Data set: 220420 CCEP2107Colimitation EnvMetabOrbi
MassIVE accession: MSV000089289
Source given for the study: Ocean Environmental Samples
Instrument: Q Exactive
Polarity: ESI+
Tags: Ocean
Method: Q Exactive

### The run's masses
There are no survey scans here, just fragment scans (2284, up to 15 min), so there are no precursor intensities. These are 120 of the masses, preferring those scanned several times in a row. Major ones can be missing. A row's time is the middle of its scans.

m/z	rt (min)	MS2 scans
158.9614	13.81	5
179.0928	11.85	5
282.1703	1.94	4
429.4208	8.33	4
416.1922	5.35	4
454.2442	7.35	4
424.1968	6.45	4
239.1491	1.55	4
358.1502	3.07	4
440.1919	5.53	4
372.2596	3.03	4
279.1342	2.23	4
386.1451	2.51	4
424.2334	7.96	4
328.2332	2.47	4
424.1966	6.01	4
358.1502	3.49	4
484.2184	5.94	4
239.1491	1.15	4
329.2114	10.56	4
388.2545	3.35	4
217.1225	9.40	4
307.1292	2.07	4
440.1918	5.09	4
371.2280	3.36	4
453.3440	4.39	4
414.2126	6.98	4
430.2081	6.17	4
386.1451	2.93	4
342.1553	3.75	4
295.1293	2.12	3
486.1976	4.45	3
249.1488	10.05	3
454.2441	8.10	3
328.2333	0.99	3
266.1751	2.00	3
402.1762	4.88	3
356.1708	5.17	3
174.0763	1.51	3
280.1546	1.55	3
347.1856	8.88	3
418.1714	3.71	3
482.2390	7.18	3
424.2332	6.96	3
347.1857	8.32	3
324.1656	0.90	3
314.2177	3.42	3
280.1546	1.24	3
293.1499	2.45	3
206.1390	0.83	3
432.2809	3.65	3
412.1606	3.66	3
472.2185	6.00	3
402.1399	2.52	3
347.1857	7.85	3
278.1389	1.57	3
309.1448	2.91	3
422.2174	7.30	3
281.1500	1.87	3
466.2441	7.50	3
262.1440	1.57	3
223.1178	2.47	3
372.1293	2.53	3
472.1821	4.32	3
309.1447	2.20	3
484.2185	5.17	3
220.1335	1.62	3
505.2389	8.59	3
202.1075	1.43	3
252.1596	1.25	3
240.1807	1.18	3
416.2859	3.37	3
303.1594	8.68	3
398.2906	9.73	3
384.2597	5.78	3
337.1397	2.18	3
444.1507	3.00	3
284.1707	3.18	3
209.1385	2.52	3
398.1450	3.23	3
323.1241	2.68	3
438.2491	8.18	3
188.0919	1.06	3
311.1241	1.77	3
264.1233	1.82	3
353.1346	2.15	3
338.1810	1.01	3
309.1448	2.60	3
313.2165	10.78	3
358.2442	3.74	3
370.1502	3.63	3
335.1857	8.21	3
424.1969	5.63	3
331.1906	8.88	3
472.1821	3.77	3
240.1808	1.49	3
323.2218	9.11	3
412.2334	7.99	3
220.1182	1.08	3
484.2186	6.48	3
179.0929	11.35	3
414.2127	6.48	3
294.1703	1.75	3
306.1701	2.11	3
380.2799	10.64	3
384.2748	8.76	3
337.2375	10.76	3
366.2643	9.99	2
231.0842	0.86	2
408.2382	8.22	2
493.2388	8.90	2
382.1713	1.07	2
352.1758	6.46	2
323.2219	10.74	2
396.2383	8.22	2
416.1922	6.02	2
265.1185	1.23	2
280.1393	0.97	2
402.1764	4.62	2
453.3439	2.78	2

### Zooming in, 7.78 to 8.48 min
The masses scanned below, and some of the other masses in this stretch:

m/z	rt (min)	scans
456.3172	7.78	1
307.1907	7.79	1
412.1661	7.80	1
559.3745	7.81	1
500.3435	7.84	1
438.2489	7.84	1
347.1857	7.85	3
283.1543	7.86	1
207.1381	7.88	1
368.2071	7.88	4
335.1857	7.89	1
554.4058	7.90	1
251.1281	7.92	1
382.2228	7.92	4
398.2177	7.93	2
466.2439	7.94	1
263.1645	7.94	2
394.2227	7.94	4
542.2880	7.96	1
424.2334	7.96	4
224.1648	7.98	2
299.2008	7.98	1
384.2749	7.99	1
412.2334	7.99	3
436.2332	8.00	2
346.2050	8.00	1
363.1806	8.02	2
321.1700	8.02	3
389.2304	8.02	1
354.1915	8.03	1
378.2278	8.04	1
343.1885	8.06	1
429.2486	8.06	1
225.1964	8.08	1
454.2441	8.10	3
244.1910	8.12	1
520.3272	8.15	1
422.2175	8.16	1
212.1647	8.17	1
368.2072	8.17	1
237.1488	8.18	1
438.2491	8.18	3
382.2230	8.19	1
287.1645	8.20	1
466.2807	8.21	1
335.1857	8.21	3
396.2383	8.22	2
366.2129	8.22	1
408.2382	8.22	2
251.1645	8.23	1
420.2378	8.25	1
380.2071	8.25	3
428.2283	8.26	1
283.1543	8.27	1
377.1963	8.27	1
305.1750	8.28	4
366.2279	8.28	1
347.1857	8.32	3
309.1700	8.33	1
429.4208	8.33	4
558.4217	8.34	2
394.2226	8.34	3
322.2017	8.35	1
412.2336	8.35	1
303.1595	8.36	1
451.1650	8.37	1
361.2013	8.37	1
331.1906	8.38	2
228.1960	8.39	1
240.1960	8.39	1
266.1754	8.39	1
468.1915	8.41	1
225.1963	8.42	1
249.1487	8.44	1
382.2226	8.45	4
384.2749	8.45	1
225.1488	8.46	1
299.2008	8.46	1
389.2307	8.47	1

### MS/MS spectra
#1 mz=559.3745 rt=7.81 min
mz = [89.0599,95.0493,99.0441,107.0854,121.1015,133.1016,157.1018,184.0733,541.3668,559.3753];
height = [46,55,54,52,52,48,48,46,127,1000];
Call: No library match. No formula scored well. Low-mass fragments fit 157.1018 C12H13+, 133.1016 C10H13+, 121.1015 C9H13+, 107.0854 C8H11+, 99.0441 C5H7O2+, 95.0493 C6H7O+, 89.0599 C4H9O2+.

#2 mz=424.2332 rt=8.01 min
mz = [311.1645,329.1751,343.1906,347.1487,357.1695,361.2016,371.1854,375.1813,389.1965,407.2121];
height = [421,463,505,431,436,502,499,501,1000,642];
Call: C22H34NO7+; most likely C22H30O7 as [M+NH4]+. No structure assigned.
Peaks:
  389.1965 C22H29O6+
  375.1813 C21H27O6+
  371.1854 C22H27O5+
  361.2016 C21H29O5+
  357.1695 C21H25O5+
  347.1487 C19H23O6+
  343.1906 C21H27O4+
  329.1751 C20H25O4+
  311.1645 C20H23O3+

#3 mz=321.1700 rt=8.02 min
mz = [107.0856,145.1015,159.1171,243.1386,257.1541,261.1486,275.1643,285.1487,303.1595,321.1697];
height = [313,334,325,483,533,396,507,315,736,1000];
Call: The ion is C18H25O5+.
Peaks:
  321.1697 C18H25O5+ precursor
  303.1595 C18H23O4+
  285.1487 C18H21O3+
  275.1643 C17H23O3+
  261.1486 C16H21O3+
  257.1541 C17H21O2+
  243.1386 C16H19O2+
  159.1171 C12H15+
  145.1015 C11H13+
  107.0856 C8H11+

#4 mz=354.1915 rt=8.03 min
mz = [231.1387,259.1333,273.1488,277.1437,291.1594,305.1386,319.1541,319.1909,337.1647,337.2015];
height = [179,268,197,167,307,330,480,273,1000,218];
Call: C18H28NO6+; most likely C18H24O6 as [M+NH4]+. No structure assigned.
Peaks:
  337.1647 C18H25O6+
  319.1541 C18H23O5+
  305.1386 C17H21O5+
  291.1594 C17H23O4+
  277.1437 C16H21O4+
  273.1488 C17H21O3+
  259.1333 C16H19O3+
  231.1387 C15H19O2+

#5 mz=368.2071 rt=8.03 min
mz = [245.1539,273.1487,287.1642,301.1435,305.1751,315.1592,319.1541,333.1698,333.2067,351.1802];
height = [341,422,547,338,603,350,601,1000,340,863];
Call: C19H30NO6+; most likely C19H26O6 as [M+NH4]+. No structure assigned.
Peaks:
  351.1802 C19H27O6+
  333.1698 C19H25O5+
  319.1541 C18H23O5+
  315.1592 C19H23O4+
  305.1751 C18H25O4+
  301.1435 C18H21O4+
  287.1642 C18H23O3+
  273.1487 C17H21O3+
  245.1539 C16H21O2+

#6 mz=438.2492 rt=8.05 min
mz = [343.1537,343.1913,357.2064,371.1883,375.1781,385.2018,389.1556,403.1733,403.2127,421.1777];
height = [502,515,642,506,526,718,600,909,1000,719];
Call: C23H36NO7+; most likely C23H32O7 as [M+NH4]+. No structure assigned.
Peaks:
  403.2127 C23H31O6+
  385.2018 C23H29O5+
  357.2064 C22H29O4+
  343.1913 C21H27O4+
  343.1537 C20H23O5+

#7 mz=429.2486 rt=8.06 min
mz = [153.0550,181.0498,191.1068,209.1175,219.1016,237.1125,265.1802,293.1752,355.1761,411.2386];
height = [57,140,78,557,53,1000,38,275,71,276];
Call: The ion is C22H37O8+.
Peaks:
  411.2386 C22H35O7+
  355.1761 C18H27O7+
  293.1752 C17H25O4+
  237.1125 C13H17O4+
  219.1016 C13H15O3+
  209.1175 C12H17O3+
  191.1068 C12H15O2+
  181.0498 C9H9O4+
  153.0550 C8H9O3+

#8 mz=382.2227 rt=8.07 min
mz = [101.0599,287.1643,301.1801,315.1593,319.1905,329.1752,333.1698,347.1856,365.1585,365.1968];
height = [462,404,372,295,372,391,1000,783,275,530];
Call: C20H32NO6+; most likely C20H28O6 as [M+NH4]+. No structure assigned.
Peaks:
  365.1968 C20H29O6+
  347.1856 C20H27O5+
  333.1698 C19H25O5+
  329.1752 C20H25O4+
  319.1905 C19H27O4+
  315.1593 C19H23O4+
  301.1801 C19H25O3+
  287.1643 C18H23O3+
  101.0599 C5H9O2+

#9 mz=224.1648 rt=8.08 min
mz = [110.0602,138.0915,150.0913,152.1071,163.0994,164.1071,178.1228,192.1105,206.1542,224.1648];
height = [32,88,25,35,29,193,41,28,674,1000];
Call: C13H22NO2+; most likely C13H21NO2 as [M+H]+. No structure assigned.
Peaks:
  224.1648 C13H22NO2+ precursor
  206.1542 C13H20NO+
  178.1228 C11H16NO+
  164.1071 C10H14NO+
  152.1071 C9H14NO+
  138.0915 C8H12NO+
  110.0602 C6H8NO+

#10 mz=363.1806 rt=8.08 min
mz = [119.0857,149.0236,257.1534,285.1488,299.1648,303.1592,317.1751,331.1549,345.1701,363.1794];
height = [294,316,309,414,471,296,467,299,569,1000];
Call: The ion is C20H27O6+.
Peaks:
  363.1794 C20H27O6+ precursor
  345.1701 C20H25O5+
  331.1549 C19H23O5+
  317.1751 C19H25O4+
  303.1592 C18H23O4+
  299.1648 C19H23O3+
  285.1488 C18H21O3+
  257.1534 C17H21O2+
  149.0236 C8H5O3+
  119.0857 C9H11+

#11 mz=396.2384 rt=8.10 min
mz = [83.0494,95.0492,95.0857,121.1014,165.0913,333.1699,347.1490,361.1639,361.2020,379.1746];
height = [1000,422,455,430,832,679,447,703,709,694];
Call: C21H34NO6+; most likely C21H30O6 as [M+NH4]+. No structure assigned.
Peaks:
  361.2020 C21H29O5+
  333.1699 C19H25O5+
  165.0913 C10H13O2+
  121.1014 C9H13+
  95.0857 C7H11+
  95.0492 C6H7O+
  83.0494 C5H7O+

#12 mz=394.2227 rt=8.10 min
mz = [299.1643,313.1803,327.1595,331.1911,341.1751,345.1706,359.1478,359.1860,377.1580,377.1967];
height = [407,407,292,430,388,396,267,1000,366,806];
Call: C21H32NO6+; most likely C21H28O6 as [M+NH4]+. No structure assigned.
Peaks:
  377.1967 C21H29O6+
  359.1860 C21H27O5+
  345.1706 C20H25O5+
  341.1751 C21H25O4+
  331.1911 C20H27O4+
  327.1595 C20H23O4+
  313.1803 C20H25O3+
  299.1643 C19H23O3+

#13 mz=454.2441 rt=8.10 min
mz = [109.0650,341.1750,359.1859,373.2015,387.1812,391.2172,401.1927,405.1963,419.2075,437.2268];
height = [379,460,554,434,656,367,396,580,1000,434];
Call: C23H36NO8+; most likely C23H32O8 as [M+NH4]+. No structure assigned.
Peaks:
  419.2075 C23H31O7+
  387.1812 C22H27O6+
  373.2015 C22H29O5+
  359.1859 C21H27O5+
  341.1750 C21H25O4+
  109.0650 C7H9O+

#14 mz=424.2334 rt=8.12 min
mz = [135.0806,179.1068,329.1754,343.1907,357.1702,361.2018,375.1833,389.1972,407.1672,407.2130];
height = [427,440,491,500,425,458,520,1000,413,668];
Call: C22H34NO7+; most likely C22H30O7 as [M+NH4]+. No structure assigned.
Peaks:
  389.1972 C22H29O6+
  361.2018 C21H29O5+
  357.1702 C21H25O5+
  343.1907 C21H27O4+
  329.1754 C20H25O4+
  179.1068 C11H15O2+
  135.0806 C9H11O+

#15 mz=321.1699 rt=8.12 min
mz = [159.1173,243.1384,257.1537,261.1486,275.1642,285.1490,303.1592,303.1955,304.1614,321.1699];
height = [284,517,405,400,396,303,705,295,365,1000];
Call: C18H25O5+; most likely C18H24O5 as [M+H]+. No structure assigned.
Peaks:
  321.1699 C18H25O5+ precursor
  303.1592 C18H23O4+
  285.1490 C18H21O3+
  275.1642 C17H23O3+
  261.1486 C16H21O3+
  257.1537 C17H21O2+
  243.1384 C16H19O2+
  159.1173 C12H15+

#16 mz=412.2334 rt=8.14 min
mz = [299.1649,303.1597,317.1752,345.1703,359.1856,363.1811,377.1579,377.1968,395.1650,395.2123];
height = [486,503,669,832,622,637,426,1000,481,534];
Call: C21H34NO7+; most likely C21H30O7 as [M+NH4]+. No structure assigned.
Peaks:
  377.1968 C21H29O6+
  363.1811 C20H27O6+
  359.1856 C21H27O5+
  345.1703 C20H25O5+
  317.1752 C19H25O4+
  303.1597 C18H23O4+
  299.1649 C19H23O3+

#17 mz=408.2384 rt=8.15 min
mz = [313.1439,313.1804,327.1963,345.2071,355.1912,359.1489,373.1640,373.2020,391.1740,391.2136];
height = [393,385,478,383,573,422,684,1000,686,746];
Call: C22H34NO6+; most likely C22H30O6 as [M+NH4]+. No structure assigned.
Peaks:
  373.2020 C22H29O5+
  355.1912 C22H27O4+
  345.2071 C21H29O4+
  327.1963 C21H27O3+
  313.1804 C20H25O3+
  313.1439 C19H21O4+

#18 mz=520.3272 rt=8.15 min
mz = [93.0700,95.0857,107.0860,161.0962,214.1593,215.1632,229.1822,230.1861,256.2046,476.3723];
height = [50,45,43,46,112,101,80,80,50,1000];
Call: Best ion formula, uncertain: C29H46NO7+. This spectrum alone may not be enough to confirm it. Much of the strong signal is not assigned to this ion.

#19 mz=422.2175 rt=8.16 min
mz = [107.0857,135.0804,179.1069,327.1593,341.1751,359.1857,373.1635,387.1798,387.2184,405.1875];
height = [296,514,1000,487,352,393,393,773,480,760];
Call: C22H32NO7+; most likely C22H28O7 as [M+NH4]+. No structure assigned.
Peaks:
  387.1798 C22H27O6+
  359.1857 C21H27O5+
  341.1751 C21H25O4+
  327.1593 C20H23O4+
  179.1069 C11H15O2+
  135.0804 C9H11O+
  107.0857 C8H11+

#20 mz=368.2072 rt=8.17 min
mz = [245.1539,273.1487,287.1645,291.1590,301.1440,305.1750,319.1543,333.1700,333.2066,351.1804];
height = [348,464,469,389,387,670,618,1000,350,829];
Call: C19H30NO6+; most likely C19H26O6 as [M+NH4]+. No structure assigned.
Peaks:
  351.1804 C19H27O6+
  333.1700 C19H25O5+
  319.1543 C18H23O5+
  305.1750 C18H25O4+
  301.1440 C18H21O4+
  291.1590 C17H23O4+
  287.1645 C18H23O3+
  273.1487 C17H21O3+
  245.1539 C16H21O2+

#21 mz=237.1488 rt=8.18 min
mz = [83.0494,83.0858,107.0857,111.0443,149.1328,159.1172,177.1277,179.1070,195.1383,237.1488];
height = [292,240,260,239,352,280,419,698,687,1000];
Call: C14H21O3+; most likely C14H20O3 as [M+H]+. No structure assigned.
Peaks:
  237.1488 C14H21O3+ precursor
  195.1383 C12H19O2+
  179.1070 C11H15O2+
  177.1277 C12H17O+
  159.1172 C12H15+
  149.1328 C11H17+
  111.0443 C6H7O2+
  107.0857 C8H11+
  83.0858 C6H11+
  83.0494 C5H7O+

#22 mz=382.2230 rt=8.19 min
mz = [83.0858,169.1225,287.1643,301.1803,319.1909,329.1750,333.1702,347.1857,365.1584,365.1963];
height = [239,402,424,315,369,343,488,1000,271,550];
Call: C20H32NO6+; most likely C20H28O6 as [M+NH4]+. No structure assigned.
Peaks:
  365.1963 C20H29O6+
  347.1857 C20H27O5+
  333.1702 C19H25O5+
  329.1750 C20H25O4+
  319.1909 C19H27O4+
  301.1803 C19H25O3+
  287.1643 C18H23O3+
  169.1225 C10H17O2+
  83.0858 C6H11+

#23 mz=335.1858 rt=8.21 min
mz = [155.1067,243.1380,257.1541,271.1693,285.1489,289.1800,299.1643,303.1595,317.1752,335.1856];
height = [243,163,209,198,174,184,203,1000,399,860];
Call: The ion is C19H27O5+.
Peaks:
  335.1856 C19H27O5+ precursor
  317.1752 C19H25O4+
  303.1595 C18H23O4+
  299.1643 C19H23O3+
  289.1800 C18H25O3+
  285.1489 C18H21O3+
  271.1693 C18H23O2+
  257.1541 C17H21O2+
  243.1380 C16H19O2+
  155.1067 C9H15O2+

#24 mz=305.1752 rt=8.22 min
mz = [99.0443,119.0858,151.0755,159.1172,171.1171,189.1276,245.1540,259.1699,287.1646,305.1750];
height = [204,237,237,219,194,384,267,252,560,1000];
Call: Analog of parthenolide (C=C1C(=O)OC2C1CCC(C)=CCCC1(C)OC21); mass difference +56.0262, +C3H4O. Formula C18H24O4, [M+H]+. The formula is firmer than the structure.
Peaks:
  305.1750 C18H25O4+ precursor
  287.1646 C18H23O3+
  259.1699 C17H23O2+
  245.1540 C16H21O2+
  189.1276 C13H17O+
  171.1171 C13H15+
  159.1172 C12H15+
  151.0755 C9H11O2+
  119.0858 C9H11+

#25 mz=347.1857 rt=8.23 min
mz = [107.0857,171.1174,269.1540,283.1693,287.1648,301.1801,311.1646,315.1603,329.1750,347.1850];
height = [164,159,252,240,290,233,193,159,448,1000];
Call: The ion is C20H27O5+.
Peaks:
  347.1850 C20H27O5+ precursor
  329.1750 C20H25O4+
  315.1603 C19H23O4+
  311.1646 C20H23O3+
  301.1801 C19H25O3+
  287.1648 C18H23O3+
  283.1693 C19H23O2+
  269.1540 C18H21O2+
  171.1174 C13H15+
  107.0857 C8H11+

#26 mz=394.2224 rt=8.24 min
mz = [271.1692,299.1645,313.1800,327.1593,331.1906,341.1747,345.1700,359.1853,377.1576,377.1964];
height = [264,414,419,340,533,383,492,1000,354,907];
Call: C21H32NO6+; most likely C21H28O6 as [M+NH4]+. No structure assigned.
Peaks:
  377.1964 C21H29O6+
  359.1853 C21H27O5+
  345.1700 C20H25O5+
  341.1747 C21H25O4+
  331.1906 C20H27O4+
  327.1593 C20H23O4+
  313.1800 C20H25O3+
  299.1645 C19H23O3+
  271.1692 C18H23O2+

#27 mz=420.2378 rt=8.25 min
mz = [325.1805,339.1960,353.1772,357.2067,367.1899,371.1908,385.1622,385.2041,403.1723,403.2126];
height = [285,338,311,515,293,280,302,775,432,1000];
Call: C23H34NO6+; most likely C23H30O6 as [M+NH4]+. No structure assigned.
Peaks:
  403.2126 C23H31O6+
  367.1899 C23H27O4+
  357.2067 C22H29O4+
  339.1960 C22H27O3+
  325.1805 C21H25O3+

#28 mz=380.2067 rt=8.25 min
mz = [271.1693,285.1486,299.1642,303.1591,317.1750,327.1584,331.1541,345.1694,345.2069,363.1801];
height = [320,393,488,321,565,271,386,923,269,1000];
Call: C20H30NO6+; most likely C20H26O6 as [M+NH4]+. No structure assigned.
Peaks:
  363.1801 C20H27O6+
  345.1694 C20H25O5+
  331.1541 C19H23O5+
  317.1750 C19H25O4+
  303.1591 C18H23O4+
  299.1642 C19H23O3+
  285.1486 C18H21O3+
  271.1693 C18H23O2+

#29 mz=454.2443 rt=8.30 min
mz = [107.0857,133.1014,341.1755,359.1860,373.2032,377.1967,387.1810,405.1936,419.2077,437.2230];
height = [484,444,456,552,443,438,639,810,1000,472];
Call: The ion is C23H36NO8+. Likely class: Prenol lipids.
Peaks:
  419.2077 C23H31O7+
  387.1810 C22H27O6+
  377.1967 C21H29O6+
  359.1860 C21H27O5+
  341.1755 C21H25O4+
  133.1014 C10H13+
  107.0857 C8H11+

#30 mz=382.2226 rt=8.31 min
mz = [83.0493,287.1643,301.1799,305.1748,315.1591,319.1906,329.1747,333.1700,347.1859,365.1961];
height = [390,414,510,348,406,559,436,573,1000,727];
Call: C20H32NO6+; most likely C20H28O6 as [M+NH4]+. No structure assigned.
Peaks:
  365.1961 C20H29O6+
  347.1859 C20H27O5+
  333.1700 C19H25O5+
  329.1747 C20H25O4+
  319.1906 C19H27O4+
  315.1591 C19H23O4+
  305.1748 C18H25O4+
  301.1799 C19H25O3+
  287.1643 C18H23O3+
  83.0493 C5H7O+

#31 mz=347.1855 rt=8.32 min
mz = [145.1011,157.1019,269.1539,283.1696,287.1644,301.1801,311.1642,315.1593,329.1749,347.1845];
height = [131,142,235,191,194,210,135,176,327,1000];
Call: The ion is C20H27O5+.
Peaks:
  347.1845 C20H27O5+ precursor
  329.1749 C20H25O4+
  315.1593 C19H23O4+
  311.1642 C20H23O3+
  301.1801 C19H25O3+
  287.1644 C18H23O3+
  283.1696 C19H23O2+
  269.1539 C18H21O2+
  157.1019 C12H13+
  145.1011 C11H13+

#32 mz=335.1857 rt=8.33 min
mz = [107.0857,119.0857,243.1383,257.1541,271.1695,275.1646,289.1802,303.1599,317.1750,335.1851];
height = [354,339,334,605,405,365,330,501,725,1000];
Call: The ion is C19H27O5+.
Peaks:
  335.1851 C19H27O5+ precursor
  317.1750 C19H25O4+
  303.1599 C18H23O4+
  289.1802 C18H25O3+
  275.1646 C17H23O3+
  271.1695 C18H23O2+
  257.1541 C17H21O2+
  243.1383 C16H19O2+
  119.0857 C9H11+
  107.0857 C8H11+

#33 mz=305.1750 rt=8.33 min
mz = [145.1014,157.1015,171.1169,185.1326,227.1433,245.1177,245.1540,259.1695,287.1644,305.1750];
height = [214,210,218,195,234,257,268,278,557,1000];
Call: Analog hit: parthenolide | C=C1C(=O)OC2C1CCC(C)=CCCC1(C)OC21 | [M+H]+ | delta +56.0262 | +C3H4O. Formula C18H24O4, [M+H]+. The formula is firmer than the structure.
Peaks:
  305.1750 C18H25O4+ precursor
  287.1644 C18H23O3+
  259.1695 C17H23O2+
  245.1540 C16H21O2+
  245.1177 C15H17O3+
  227.1433 C16H19O+
  185.1326 C14H17+
  171.1169 C13H15+
  157.1015 C12H13+
  145.1014 C11H13+

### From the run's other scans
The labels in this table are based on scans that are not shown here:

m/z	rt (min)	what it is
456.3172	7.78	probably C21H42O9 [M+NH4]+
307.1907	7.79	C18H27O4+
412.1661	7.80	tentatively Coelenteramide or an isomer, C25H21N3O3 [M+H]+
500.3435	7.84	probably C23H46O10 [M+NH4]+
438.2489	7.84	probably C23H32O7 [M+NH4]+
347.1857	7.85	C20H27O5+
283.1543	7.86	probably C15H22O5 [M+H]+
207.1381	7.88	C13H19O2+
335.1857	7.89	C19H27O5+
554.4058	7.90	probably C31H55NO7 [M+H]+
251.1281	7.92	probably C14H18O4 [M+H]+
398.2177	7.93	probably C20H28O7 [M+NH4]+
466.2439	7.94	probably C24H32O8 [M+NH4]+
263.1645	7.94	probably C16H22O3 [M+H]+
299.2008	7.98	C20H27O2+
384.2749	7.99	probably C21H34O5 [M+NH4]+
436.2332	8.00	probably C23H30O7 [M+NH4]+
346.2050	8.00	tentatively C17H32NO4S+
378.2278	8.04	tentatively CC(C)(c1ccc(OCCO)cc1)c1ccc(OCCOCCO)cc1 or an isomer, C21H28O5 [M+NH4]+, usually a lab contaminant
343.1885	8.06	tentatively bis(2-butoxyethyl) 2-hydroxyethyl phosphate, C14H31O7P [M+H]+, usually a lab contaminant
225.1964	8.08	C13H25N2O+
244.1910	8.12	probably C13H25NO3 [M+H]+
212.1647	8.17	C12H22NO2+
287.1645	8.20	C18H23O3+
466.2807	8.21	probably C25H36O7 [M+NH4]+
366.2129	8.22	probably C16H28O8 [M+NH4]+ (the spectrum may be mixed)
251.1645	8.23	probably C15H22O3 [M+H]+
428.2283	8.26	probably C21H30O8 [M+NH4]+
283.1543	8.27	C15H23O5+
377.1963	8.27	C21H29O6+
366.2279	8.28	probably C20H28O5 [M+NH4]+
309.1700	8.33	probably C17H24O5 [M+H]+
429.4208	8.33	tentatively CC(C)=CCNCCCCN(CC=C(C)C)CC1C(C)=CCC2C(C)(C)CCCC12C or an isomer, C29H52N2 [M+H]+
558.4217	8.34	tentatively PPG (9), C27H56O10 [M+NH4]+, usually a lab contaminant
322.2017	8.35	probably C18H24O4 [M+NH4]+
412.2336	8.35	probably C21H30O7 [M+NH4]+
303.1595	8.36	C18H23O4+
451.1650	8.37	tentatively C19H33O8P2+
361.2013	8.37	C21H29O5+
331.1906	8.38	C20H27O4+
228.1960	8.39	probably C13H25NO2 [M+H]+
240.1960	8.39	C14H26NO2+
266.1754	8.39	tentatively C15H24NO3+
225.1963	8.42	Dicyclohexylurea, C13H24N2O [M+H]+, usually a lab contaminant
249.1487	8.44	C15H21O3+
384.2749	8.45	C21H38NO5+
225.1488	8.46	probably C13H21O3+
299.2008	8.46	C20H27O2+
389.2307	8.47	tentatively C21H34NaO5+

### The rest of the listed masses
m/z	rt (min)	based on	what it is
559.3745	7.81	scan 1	no label
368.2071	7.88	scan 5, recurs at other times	probably C19H26O6 [M+NH4]+ (perhaps background, or a peak's tail)
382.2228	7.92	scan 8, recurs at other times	probably C20H28O6 [M+NH4]+ (perhaps background, or a peak's tail)
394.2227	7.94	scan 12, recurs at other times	probably C21H28O6 [M+NH4]+ (perhaps background, or a peak's tail)
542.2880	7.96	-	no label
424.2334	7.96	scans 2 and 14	probably C22H30O7 [M+NH4]+
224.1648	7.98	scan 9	probably C13H21NO2 [M+H]+
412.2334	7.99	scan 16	probably C21H30O7 [M+NH4]+
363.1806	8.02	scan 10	C20H27O6+
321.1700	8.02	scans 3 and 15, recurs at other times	probably C18H24O5 [M+H]+ (perhaps background, or a peak's tail)
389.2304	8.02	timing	probably [M+Na]+ of the molecule that gives 384.2749 (C21H34O5)
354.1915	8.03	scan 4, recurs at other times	probably C18H24O6 [M+NH4]+ (perhaps background, or a peak's tail)
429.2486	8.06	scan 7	C22H37O8+
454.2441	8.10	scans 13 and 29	probably C23H32O8 [M+NH4]+
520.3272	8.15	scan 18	tentatively C29H46NO7+ (the spectrum may be mixed)
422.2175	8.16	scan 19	probably C22H28O7 [M+NH4]+
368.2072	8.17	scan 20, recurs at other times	probably C19H26O6 [M+NH4]+ (perhaps background, or a peak's tail)
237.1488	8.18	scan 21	probably C14H20O3 [M+H]+
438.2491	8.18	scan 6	probably C23H32O7 [M+NH4]+
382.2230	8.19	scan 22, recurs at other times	probably C20H28O6 [M+NH4]+ (perhaps background, or a peak's tail)
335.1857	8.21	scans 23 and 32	C19H27O5+
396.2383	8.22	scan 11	probably C21H30O6 [M+NH4]+
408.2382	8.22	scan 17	probably C22H30O6 [M+NH4]+
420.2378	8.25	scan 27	probably C23H30O6 [M+NH4]+
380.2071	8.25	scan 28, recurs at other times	probably C20H26O6 [M+NH4]+ (perhaps background, or a peak's tail)
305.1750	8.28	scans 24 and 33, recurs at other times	probably C18H24O4 [M+H]+ (perhaps background, or a peak's tail)
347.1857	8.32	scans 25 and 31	C20H27O5+
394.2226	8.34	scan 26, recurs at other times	probably C21H28O6 [M+NH4]+ (perhaps background, or a peak's tail)
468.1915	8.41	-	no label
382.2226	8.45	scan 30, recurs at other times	probably C20H28O6 [M+NH4]+ (perhaps background, or a peak's tail)

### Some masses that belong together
- At 7.99 min, 2 masses probably come from one molecule, C21H34O5: 384.2749 [M+NH4]+ and 389.2304 [M+Na]+.